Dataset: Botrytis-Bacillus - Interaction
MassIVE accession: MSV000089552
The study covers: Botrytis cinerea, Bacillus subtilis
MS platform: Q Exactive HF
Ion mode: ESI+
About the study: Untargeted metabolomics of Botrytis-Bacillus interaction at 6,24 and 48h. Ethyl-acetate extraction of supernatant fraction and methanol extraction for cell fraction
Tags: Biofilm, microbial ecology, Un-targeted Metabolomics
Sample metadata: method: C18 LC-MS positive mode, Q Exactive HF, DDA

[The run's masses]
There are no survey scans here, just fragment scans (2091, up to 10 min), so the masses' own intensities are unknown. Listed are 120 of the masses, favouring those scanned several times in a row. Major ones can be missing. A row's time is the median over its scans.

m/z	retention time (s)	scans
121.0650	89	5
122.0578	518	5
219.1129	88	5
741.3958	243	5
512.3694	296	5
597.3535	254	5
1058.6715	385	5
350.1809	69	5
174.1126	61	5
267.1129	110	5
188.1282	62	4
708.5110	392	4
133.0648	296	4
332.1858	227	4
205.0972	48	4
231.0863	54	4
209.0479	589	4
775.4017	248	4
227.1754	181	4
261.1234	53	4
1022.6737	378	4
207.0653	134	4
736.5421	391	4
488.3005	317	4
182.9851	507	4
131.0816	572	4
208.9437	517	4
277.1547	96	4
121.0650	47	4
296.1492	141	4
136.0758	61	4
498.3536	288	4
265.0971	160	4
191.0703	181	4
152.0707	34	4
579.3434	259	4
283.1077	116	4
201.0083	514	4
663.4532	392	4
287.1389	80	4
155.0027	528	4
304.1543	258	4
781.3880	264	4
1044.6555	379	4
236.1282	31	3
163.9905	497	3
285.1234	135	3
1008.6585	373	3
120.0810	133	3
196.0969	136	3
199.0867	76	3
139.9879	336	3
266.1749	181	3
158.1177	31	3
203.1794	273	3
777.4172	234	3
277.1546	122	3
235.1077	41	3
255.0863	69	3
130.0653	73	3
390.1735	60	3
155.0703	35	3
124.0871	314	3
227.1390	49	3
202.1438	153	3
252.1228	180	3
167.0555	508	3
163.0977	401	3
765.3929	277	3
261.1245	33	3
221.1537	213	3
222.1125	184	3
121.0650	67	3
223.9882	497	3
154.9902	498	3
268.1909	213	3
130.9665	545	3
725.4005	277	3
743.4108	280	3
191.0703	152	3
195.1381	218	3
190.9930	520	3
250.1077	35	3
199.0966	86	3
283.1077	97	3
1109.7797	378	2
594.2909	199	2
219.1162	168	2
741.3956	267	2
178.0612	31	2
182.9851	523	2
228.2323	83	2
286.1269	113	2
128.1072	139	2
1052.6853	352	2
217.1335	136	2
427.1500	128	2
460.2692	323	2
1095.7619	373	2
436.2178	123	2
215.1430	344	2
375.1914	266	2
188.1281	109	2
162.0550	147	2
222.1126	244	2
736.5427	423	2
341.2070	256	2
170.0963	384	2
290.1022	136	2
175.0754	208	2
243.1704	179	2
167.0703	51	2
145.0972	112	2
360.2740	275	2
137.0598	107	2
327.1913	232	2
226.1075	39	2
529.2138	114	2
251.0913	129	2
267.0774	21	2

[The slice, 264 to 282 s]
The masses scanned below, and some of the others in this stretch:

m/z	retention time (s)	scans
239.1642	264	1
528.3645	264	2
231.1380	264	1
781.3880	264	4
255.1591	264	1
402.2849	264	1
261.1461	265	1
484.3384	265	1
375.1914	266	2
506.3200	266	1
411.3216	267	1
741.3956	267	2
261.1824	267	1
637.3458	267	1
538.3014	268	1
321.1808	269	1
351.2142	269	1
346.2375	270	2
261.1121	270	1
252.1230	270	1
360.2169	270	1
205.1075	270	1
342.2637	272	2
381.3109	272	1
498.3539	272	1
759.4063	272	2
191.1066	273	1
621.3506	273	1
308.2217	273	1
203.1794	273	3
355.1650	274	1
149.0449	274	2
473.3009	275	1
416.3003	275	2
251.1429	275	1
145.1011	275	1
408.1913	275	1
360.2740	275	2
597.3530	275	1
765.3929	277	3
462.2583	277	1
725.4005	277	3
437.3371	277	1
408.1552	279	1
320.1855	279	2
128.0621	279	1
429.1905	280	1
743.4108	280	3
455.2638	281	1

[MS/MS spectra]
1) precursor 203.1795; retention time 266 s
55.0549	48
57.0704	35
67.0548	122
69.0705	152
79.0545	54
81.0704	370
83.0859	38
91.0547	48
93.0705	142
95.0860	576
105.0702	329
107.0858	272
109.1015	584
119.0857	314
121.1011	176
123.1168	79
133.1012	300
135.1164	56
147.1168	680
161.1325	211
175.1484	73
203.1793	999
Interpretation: Composition C15H23+; not identified further. Confidence 1.00.
Annotated peaks:
  55.0549 = C4H7+ (C11H16 lost)
  57.0704 = C4H9+ (C11H14 lost)
  67.0548 = C5H7+ (C10H16 lost)
  69.0705 = C5H9+ (C10H14 lost)
  79.0545 = C6H7+ (C9H16 lost)
  81.0704 = C6H9+ (C9H14 lost)
  83.0859 = C6H11+ (C9H12 lost)
  91.0547 = C7H7+ (C8H16 lost)
  93.0705 = C7H9+ (C8H14 lost)
  95.0860 = C7H11+ (C8H12 lost)
  105.0702 = C8H9+ (C7H14 lost)
  107.0858 = C8H11+ (C7H12 lost)
  109.1015 = C8H13+ (C7H10 lost)
  119.0857 = C9H11+ (C6H12 lost)
  121.1011 = C9H13+ (C6H10 lost)
  123.1168 = C9H15+ (C6H8 lost)
  133.1012 = C10H13+ (C5H10 lost)
  135.1164 = C10H15+ (C5H8 lost)
  147.1168 = C11H15+ (C4H8 lost)
  161.1325 = C12H17+ (C3H6 lost)
  175.1484 = C13H19+ (C2H4 lost)
  203.1793 = precursor

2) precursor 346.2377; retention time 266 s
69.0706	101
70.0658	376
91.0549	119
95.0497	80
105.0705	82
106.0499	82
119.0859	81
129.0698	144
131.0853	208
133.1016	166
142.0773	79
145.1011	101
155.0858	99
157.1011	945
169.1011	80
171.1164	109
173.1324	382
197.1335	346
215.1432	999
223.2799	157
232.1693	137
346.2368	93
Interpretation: Composition C21H32NO3+; not identified further. Confidence 1.00.
Annotated peaks:
  69.0706 = C5H9+
  70.0658 = C4H8N+
  91.0549 = C7H7+
  95.0497 = C6H7O+
  105.0705 = C8H9+
  106.0499 = C3H8NO3+
  119.0859 = C9H11+
  129.0698 = C10H9+
  131.0853 = C10H11+
  133.1016 = C10H13+
  145.1011 = C11H13+
  155.0858 = C12H11+ (C9H21NO3 lost)
  157.1011 = C12H13+ (C9H19NO3 lost)
  169.1011 = C13H13+ (C8H19NO3 lost)
  171.1164 = C13H15+ (C8H17NO3 lost)
  173.1324 = C13H17+ (C8H15NO3 lost)
  197.1335 = C15H17+ (C6H15NO3 lost)
  215.1432 = C15H19O+ (C6H13NO2 lost)
  232.1693 = C15H22NO+ (C6H10O2 lost)
  346.2368 = precursor

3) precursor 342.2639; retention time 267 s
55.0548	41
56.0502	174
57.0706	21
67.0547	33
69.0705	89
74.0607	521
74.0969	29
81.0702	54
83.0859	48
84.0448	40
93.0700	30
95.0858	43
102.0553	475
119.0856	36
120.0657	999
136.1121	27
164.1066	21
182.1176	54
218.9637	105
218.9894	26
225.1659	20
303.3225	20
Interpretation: Lipid FA 15:1 amide of threonine (C19H35NO4, [M+H]+), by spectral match. Compound class: N-acyl amide.
Annotated peaks:
  55.0548 = C4H7+
  56.0502 = C3H6N+
  67.0547 = C5H7+
  69.0705 = C5H9+
  74.0607 = C3H8NO+
  81.0702 = C6H9+
  83.0859 = C6H11+
  84.0448 = C4H6NO+
  93.0700 = C7H9+
  95.0858 = C7H11+
  102.0553 = C4H8NO2+
  120.0657 = C4H10NO3+

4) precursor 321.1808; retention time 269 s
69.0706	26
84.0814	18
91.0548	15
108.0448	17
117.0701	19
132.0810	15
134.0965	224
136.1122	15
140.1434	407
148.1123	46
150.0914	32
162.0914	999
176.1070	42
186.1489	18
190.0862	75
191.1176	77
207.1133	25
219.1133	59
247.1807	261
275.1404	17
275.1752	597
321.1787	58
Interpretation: Likely formula C17H24N2O4 ([M+H]+, ion C17H25N2O4+). Confidence 0.93. Likely class: Carboxylic acids and derivatives.
Annotated peaks:
  134.0965 = C9H12N+ (C8H13NO4 lost)
  140.1434 = C9H18N+ (C8H7NO4 lost)
  148.1123 = C10H14N+ (C7H11NO4 lost)
  162.0914 = C10H12NO+ (C7H13NO3 lost)
  176.1070 = C11H14NO+ (C6H11NO3 lost)
  190.0862 = C11H12NO2+ (C6H13NO2 lost)
  191.1176 = C11H15N2O+ (C6H10O3 lost)
  219.1133 = C12H15N2O2+ (C5H10O2 lost)
  247.1807 = C15H23N2O+ (C2H2O3 lost)
  275.1752 = C16H23N2O2+ (CH2O2 lost)
  321.1787 = precursor

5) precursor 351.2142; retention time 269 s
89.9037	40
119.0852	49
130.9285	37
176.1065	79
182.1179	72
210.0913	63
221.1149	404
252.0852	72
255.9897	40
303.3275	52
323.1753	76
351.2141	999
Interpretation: Best ion formula, uncertain: C18H32NaO5+. Another ion of the same compound would help confirm this. Confidence 0.64.
Annotated peaks:
  119.0852 = C9H11+
  221.1149 = C11H18NaO3+ (C7H14O2 lost)
  351.2141 = precursor

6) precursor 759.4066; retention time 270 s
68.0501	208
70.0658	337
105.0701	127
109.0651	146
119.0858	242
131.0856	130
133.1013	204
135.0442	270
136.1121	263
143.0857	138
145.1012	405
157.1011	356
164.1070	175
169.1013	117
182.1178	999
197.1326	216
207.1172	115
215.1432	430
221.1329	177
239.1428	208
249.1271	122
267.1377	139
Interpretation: Low-mass fragments fit 169.1013 C13H13+, 164.1070 C10H14NO+, 157.1011 C12H13+, 145.1012 C11H13+, 143.0857 C11H11+, 136.1121 C9H14N+, 133.1013 C10H13+, 131.0856 C10H11+, 119.0858 C9H11+, 109.0651 C7H9O+, 105.0701 C8H9+, 70.0658 C4H8N+, 68.0501 C4H6N+. Often a marker: 70.0658 (proline immonium); isomers are possible. Formula candidates: C40H59N2O12+ 0.22. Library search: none.

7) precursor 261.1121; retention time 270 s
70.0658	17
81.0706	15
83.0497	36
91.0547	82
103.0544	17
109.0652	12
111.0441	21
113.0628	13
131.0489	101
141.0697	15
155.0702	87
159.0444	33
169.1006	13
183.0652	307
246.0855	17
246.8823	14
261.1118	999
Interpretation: Composition C15H17O4+; not identified further. Confidence 1.00.
Annotated peaks:
  81.0706 = C6H9+ (C9H8O4 lost)
  83.0497 = C5H7O+ (C10H10O3 lost)
  91.0547 = C7H7+ (C8H10O4 lost)
  103.0544 = C8H7+ (C7H10O4 lost)
  111.0441 = C6H7O2+ (C9H10O2 lost)
  131.0489 = C9H7O+ (C6H10O3 lost)
  141.0697 = C11H9+ (C4H8O4 lost)
  155.0702 = C8H11O3+ (C7H6O lost)
  159.0444 = C10H7O2+ (C5H10O2 lost)
  169.1006 = C13H13+ (C2H4O4 lost)
  183.0652 = C9H11O4+ (C6H6 lost)
  261.1118 = precursor

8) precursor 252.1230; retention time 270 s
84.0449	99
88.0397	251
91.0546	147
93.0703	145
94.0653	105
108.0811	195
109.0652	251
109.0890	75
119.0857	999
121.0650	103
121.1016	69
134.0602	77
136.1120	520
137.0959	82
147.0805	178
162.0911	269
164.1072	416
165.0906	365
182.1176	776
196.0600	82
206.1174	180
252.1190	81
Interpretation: Composition C13H18NO4+; not identified further. Confidence 1.00.
Annotated peaks:
  84.0449 = C4H6NO+ (C9H12O3 lost)
  88.0397 = C3H6NO2+ (C10H12O2 lost)
  91.0546 = C7H7+ (C6H11NO4 lost)
  93.0703 = C7H9+ (C6H9NO4 lost)
  94.0653 = C6H8N+ (C7H10O4 lost)
  108.0811 = C7H10N+ (C6H8O4 lost)
  109.0652 = C7H9O+ (C6H9NO3 lost)
  119.0857 = C9H11+ (C4H7NO4 lost)
  121.0650 = C8H9O+ (C5H9NO3 lost)
  121.1016 = C9H13+ (C4H5NO4 lost)
  134.0602 = C8H8NO+ (C5H10O3 lost)
  136.1120 = C9H14N+ (C4H4O4 lost)
  137.0959 = C9H13O+ (C4H5NO3 lost)
  147.0805 = C10H11O+ (C3H7NO3 lost)
  162.0911 = C10H12NO+ (C3H6O3 lost)
  164.1072 = C10H14NO+ (C3H4O3 lost)
  165.0906 = C10H13O2+ (C3H5NO2 lost)
  182.1176 = C10H16NO2+ (C3H2O2 lost)
  196.0600 = C9H10NO4+ (C4H8 lost)
  206.1174 = C12H16NO2+ (CH2O2 lost)

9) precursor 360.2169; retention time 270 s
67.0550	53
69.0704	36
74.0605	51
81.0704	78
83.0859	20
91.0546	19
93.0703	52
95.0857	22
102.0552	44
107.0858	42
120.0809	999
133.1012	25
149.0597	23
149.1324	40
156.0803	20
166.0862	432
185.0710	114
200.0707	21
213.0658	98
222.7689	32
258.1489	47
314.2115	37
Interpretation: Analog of FA 10:1 amide of phenylalanine; mass difference +42.0106, +C2H2O. 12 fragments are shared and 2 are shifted. Ion C21H30NO4+, neutral C21H29NO4. The scaffold is a hypothesis.
Annotated peaks:
  67.0550 = C5H7+
  69.0704 = C5H9+
  81.0704 = C6H9+
  83.0859 = C6H11+
  93.0703 = C7H9+
  95.0857 = C7H11+
  107.0858 = C8H11+
  120.0809 = C8H10N+
  149.0597 = C9H9O2+
  166.0862 = C9H12NO2+ (C12H18O2 lost)
  314.2115 = C20H28NO2+ (CH2O2 lost)

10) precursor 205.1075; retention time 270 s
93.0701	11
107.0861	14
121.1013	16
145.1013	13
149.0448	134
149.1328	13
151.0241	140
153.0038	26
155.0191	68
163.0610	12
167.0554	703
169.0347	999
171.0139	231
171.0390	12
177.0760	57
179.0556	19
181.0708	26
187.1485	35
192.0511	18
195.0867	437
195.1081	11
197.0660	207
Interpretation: Neutral losses: C4H8 to 149.0448. Low-mass fragments fit 149.0448 C5H9O5+. No confident formula. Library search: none.

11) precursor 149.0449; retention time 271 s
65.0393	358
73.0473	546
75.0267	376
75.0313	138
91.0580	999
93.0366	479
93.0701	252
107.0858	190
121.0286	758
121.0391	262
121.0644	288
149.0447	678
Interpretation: No confident formula. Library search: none.

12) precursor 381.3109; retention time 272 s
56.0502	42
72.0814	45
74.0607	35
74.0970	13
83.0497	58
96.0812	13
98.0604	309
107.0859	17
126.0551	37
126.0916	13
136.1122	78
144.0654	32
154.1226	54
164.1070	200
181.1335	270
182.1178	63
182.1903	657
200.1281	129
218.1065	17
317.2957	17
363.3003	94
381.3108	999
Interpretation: Likely formula C22H40N2O3 ([M+H]+, ion C22H41N2O3+). Confidence 0.87.
Annotated peaks:
  56.0502 = C3H6N+
  72.0814 = C4H10N+
  74.0607 = C3H8NO+
  83.0497 = C5H7O+
  98.0604 = C5H8NO+
  126.0551 = C6H8NO2+
  136.1122 = C9H14N+
  144.0654 = C6H10NO3+
  154.1226 = C9H16NO+
  164.1070 = C10H14NO+
  181.1335 = C10H17N2O+
  182.1178 = C10H16NO2+ (C12H25NO lost)
  182.1903 = C12H24N+ (C10H17NO3 lost)
  200.1281 = C10H18NO3+ (C12H23N lost)
  363.3003 = C22H39N2O2+ (H2O lost)
  381.3108 = precursor
Possible structures for C22H40N2O3 [M+H]+ (probability):
  CC1(C)CC2(CC(C)(C)N1O)OC1(CCCCCCCCCCC1)NC2=O: 0.29
  CC1(C)CC2(CC(C)(CO)N1)OC1(CCCCCCCCCCC1)NC2=O (in silico): 0.04
  not listed: 0.67

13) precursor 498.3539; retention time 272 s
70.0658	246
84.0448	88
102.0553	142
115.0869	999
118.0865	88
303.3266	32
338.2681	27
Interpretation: Likely formula C26H47N3O6 ([M+H]+, ion C26H48N3O6+). Confidence 0.81.
Annotated peaks:
  70.0658 = C4H8N+
  84.0448 = C4H6NO+
  102.0553 = C4H8NO2+
  115.0869 = C5H11N2O+
  118.0865 = C5H12NO2+

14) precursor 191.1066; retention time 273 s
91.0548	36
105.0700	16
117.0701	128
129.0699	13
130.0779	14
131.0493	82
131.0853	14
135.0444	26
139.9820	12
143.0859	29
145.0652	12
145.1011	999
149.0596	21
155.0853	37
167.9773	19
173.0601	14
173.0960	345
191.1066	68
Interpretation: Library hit: Butylphthalide; C12H14O2; [M+H]+; CCCCC1OC(=O)c2ccccc21. Class: Benzofurans.
Annotated peaks:
  91.0548 = C7H7+ benzyl/tropylium
  105.0700 = C8H9+ (C4H6O2 lost)
  117.0701 = C9H9+ (C3H6O2 lost)
  131.0493 = C9H7O+ (C3H8O lost)
  135.0444 = C8H7O2+ (C4H8 lost)
  143.0859 = C11H11+ (CH4O2 lost)
  145.1011 = C11H13+ (CH2O2 lost)
  155.0853 = C12H11+ (2 H2O lost)
  173.0960 = C12H13O+ (H2O lost)
  191.1066 = precursor

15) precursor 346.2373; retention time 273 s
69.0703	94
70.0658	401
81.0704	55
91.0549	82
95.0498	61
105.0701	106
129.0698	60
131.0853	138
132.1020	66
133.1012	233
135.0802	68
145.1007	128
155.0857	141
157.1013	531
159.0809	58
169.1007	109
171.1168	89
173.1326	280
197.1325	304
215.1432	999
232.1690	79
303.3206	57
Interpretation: Composition C21H32NO3+; not identified further. Confidence 1.00.
Annotated peaks:
  69.0703 = C5H9+
  70.0658 = C4H8N+
  81.0704 = C6H9+
  91.0549 = C7H7+
  95.0498 = C6H7O+
  105.0701 = C8H9+
  129.0698 = C10H9+
  131.0853 = C10H11+
  132.1020 = C6H14NO2+
  133.1012 = C10H13+
  135.0802 = C9H11O+
  145.1007 = C11H13+
  155.0857 = C12H11+ (C9H21NO3 lost)
  157.1013 = C12H13+ (C9H19NO3 lost)
  159.0809 = C11H11O+ (C10H21NO2 lost)
  169.1007 = C13H13+ (C8H19NO3 lost)
  171.1168 = C13H15+ (C8H17NO3 lost)
  173.1326 = C13H17+ (C8H15NO3 lost)
  197.1325 = C15H17+ (C6H15NO3 lost)
  215.1432 = C15H19O+ (C6H13NO2 lost)

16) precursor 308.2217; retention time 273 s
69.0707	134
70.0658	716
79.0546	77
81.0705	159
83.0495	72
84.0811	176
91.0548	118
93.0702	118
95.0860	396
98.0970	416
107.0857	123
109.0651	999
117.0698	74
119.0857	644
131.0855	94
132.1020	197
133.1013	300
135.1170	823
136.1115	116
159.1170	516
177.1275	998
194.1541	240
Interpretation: Likely formula C18H29NO3 ([M+H]+, ion C18H30NO3+). Confidence 0.91.
Annotated peaks:
  69.0707 = C5H9+
  70.0658 = C4H8N+
  79.0546 = C6H7+
  81.0705 = C6H9+
  83.0495 = C5H7O+
  84.0811 = C5H10N+
  91.0548 = C7H7+
  93.0702 = C7H9+
  95.0860 = C7H11+
  98.0970 = C6H12N+
  107.0857 = C8H11+
  109.0651 = C7H9O+ (C11H21NO2 lost)
  117.0698 = C9H9+ (C9H21NO3 lost)
  119.0857 = C9H11+ (C9H19NO3 lost)
  131.0855 = C10H11+ (C8H19NO3 lost)
  132.1020 = C6H14NO2+ (C12H16O lost)
  133.1013 = C10H13+ (C8H17NO3 lost)
  135.1170 = C10H15+ (C8H15NO3 lost)
  136.1115 = C9H14N+ (C9H16O3 lost)
  159.1170 = C12H15+ (C6H15NO3 lost)
  177.1275 = C12H17O+ (C6H13NO2 lost)
  194.1541 = C12H20NO+ (C6H10O2 lost)

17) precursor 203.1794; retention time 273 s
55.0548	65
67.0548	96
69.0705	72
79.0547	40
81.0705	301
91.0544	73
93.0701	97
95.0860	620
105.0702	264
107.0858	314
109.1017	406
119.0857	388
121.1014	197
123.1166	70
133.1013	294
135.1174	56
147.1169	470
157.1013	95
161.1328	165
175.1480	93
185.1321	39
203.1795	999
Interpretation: Composition C15H23+; not identified further. Confidence 1.00.
Annotated peaks:
  55.0548 = C4H7+ (C11H16 lost)
  67.0548 = C5H7+ (C10H16 lost)
  69.0705 = C5H9+ (C10H14 lost)
  79.0547 = C6H7+ (C9H16 lost)
  81.0705 = C6H9+ (C9H14 lost)
  91.0544 = C7H7+ (C8H16 lost)
  93.0701 = C7H9+ (C8H14 lost)
  95.0860 = C7H11+ (C8H12 lost)
  105.0702 = C8H9+ (C7H14 lost)
  107.0858 = C8H11+ (C7H12 lost)
  109.1017 = C8H13+ (C7H10 lost)
  119.0857 = C9H11+ (C6H12 lost)
  121.1014 = C9H13+ (C6H10 lost)
  123.1166 = C9H15+ (C6H8 lost)
  133.1013 = C10H13+ (C5H10 lost)
  135.1174 = C10H15+ (C5H8 lost)
  147.1169 = C11H15+ (C4H8 lost)
  161.1328 = C12H17+ (C3H6 lost)
  175.1480 = C13H19+ (C2H4 lost)
  203.1795 = precursor

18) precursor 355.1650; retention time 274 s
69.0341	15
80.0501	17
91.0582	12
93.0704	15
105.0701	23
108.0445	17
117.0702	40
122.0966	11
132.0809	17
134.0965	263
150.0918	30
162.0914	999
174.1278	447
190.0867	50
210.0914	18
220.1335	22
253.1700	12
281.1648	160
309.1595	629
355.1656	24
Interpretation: Likely formula C20H22N2O4 ([M+H]+, ion C20H23N2O4+). Confidence 0.98. Likely class: Carboxylic acids and derivatives.
Annotated peaks:
  117.0702 = C9H9+
  134.0965 = C9H12N+
  162.0914 = C10H12NO+ (C10H11NO3 lost)
  174.1278 = C12H16N+ (C8H7NO4 lost)
  190.0867 = C11H12NO2+ (C9H11NO2 lost)
  281.1648 = C18H21N2O+ (C2H2O3 lost)
  309.1595 = C19H21N2O2+ (CH2O2 lost)
  355.1656 = precursor

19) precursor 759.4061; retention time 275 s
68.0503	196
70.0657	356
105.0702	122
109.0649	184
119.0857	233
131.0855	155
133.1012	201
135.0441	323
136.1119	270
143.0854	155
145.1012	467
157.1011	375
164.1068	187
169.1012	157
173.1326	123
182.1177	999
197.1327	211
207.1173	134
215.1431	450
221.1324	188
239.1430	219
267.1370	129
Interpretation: Low-mass fragments fit 173.1326 C13H17+, 169.1012 C13H13+, 157.1011 C12H13+, 145.1012 C11H13+, 143.0854 C11H11+, 136.1119 C9H14N+, 133.1012 C10H13+, 131.0855 C10H11+, 119.0857 C9H11+, 109.0649 C7H9O+, 105.0702 C8H9+, 70.0657 C4H8N+. Often a marker: 70.0657 (proline immonium); isomers are possible. Formula candidates: C40H59N2O12+ 0.24. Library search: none.

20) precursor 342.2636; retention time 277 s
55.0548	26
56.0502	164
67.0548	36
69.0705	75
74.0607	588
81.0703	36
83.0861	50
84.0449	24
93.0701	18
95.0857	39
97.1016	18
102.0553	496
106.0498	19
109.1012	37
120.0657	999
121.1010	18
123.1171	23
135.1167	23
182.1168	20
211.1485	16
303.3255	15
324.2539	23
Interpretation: [M+H]+ of FA 15:1 amide of threonine, C19H35NO4; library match, given at the level the spectrum supports. Class: N-acyl amide.
Annotated peaks:
  55.0548 = C4H7+
  56.0502 = C3H6N+
  67.0548 = C5H7+
  69.0705 = C5H9+
  74.0607 = C3H8NO+
  81.0703 = C6H9+
  83.0861 = C6H11+
  84.0449 = C4H6NO+
  93.0701 = C7H9+
  95.0857 = C7H11+
  97.1016 = C7H13+
  102.0553 = C4H8NO2+
  109.1012 = C8H13+
  120.0657 = C4H10NO3+
  121.1010 = C9H13+
  123.1171 = C9H15+
  135.1167 = C10H15+
  324.2539 = C19H34NO3+ (H2O lost)

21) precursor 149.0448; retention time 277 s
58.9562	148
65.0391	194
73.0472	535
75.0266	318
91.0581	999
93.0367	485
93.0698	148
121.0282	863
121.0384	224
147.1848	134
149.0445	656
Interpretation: No confident formula. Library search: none.

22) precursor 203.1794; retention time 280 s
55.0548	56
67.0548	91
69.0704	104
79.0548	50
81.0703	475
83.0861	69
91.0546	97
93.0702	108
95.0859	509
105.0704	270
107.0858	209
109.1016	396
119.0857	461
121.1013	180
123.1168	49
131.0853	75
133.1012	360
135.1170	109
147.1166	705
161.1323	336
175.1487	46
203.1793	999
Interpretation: Composition C15H23+; not identified further. Confidence 1.00.
Annotated peaks:
  55.0548 = C4H7+ (C11H16 lost)
  67.0548 = C5H7+ (C10H16 lost)
  69.0704 = C5H9+ (C10H14 lost)
  79.0548 = C6H7+ (C9H16 lost)
  81.0703 = C6H9+ (C9H14 lost)
  83.0861 = C6H11+ (C9H12 lost)
  91.0546 = C7H7+ (C8H16 lost)
  93.0702 = C7H9+ (C8H14 lost)
  95.0859 = C7H11+ (C8H12 lost)
  105.0704 = C8H9+ (C7H14 lost)
  107.0858 = C8H11+ (C7H12 lost)
  109.1016 = C8H13+ (C7H10 lost)
  119.0857 = C9H11+ (C6H12 lost)
  121.1013 = C9H13+ (C6H10 lost)
  123.1168 = C9H15+ (C6H8 lost)
  131.0853 = C10H11+ (C5H12 lost)
  133.1012 = C10H13+ (C5H10 lost)
  135.1170 = C10H15+ (C5H8 lost)
  147.1166 = C11H15+ (C4H8 lost)
  161.1323 = C12H17+ (C3H6 lost)
  175.1487 = C13H19+ (C2H4 lost)
  203.1793 = precursor

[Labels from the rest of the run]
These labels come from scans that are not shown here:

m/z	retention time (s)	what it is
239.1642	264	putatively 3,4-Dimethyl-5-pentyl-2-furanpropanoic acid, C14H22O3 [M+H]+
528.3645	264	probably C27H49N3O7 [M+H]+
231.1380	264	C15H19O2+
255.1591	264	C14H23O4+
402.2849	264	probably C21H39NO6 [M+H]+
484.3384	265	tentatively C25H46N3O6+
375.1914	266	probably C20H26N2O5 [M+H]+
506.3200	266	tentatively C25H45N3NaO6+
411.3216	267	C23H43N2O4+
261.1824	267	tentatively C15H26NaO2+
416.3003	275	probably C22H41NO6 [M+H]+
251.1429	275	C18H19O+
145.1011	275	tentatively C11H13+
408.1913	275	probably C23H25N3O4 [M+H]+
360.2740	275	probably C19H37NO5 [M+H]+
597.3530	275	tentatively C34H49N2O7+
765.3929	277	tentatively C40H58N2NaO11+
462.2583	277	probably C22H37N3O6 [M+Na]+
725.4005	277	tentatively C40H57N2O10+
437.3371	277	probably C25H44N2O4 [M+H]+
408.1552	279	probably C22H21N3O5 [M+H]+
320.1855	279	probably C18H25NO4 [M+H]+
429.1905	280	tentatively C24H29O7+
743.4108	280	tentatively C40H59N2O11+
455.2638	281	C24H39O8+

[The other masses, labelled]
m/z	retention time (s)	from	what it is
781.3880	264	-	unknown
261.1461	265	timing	probably [M+Na]+ of the molecule that gives 239.1642 (putatively 3,4-Dimethyl-5-pentyl-2-furanpropanoic acid)
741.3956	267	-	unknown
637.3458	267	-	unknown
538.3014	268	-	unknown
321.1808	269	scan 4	probably C17H24N2O4 [M+H]+
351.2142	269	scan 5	tentatively C18H32NaO5+
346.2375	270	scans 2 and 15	C21H32NO3+
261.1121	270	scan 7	C15H17O4+
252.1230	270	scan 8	C13H18NO4+
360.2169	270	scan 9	C21H30NO4+
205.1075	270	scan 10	unknown
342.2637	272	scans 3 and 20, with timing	putatively FA 15:1 amide of threonine, C19H35NO4 [M+H]+, though it may just be [M+H-H2O]+ of the molecule that gives 360.2740 (C19H37NO5)
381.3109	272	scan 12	probably C22H40N2O3 [M+H]+
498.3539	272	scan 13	probably C26H47N3O6 [M+H]+
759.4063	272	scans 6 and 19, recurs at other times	unknown (perhaps background, or a peak's tail)
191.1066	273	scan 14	putatively Butylphthalide, C12H14O2 [M+H]+
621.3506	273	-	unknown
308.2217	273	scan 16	probably C18H29NO3 [M+H]+
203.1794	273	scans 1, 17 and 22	C15H23+
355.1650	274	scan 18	probably C20H22N2O4 [M+H]+
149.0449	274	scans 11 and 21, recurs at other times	unknown (perhaps background, or a peak's tail)
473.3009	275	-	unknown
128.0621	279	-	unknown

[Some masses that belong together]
- At 264 s, 2 masses probably come from one molecule, putatively 3,4-Dimethyl-5-pentyl-2-furanpropanoic acid (C14H22O3): 239.1642 [M+H]+ and 261.1461 [M+Na]+.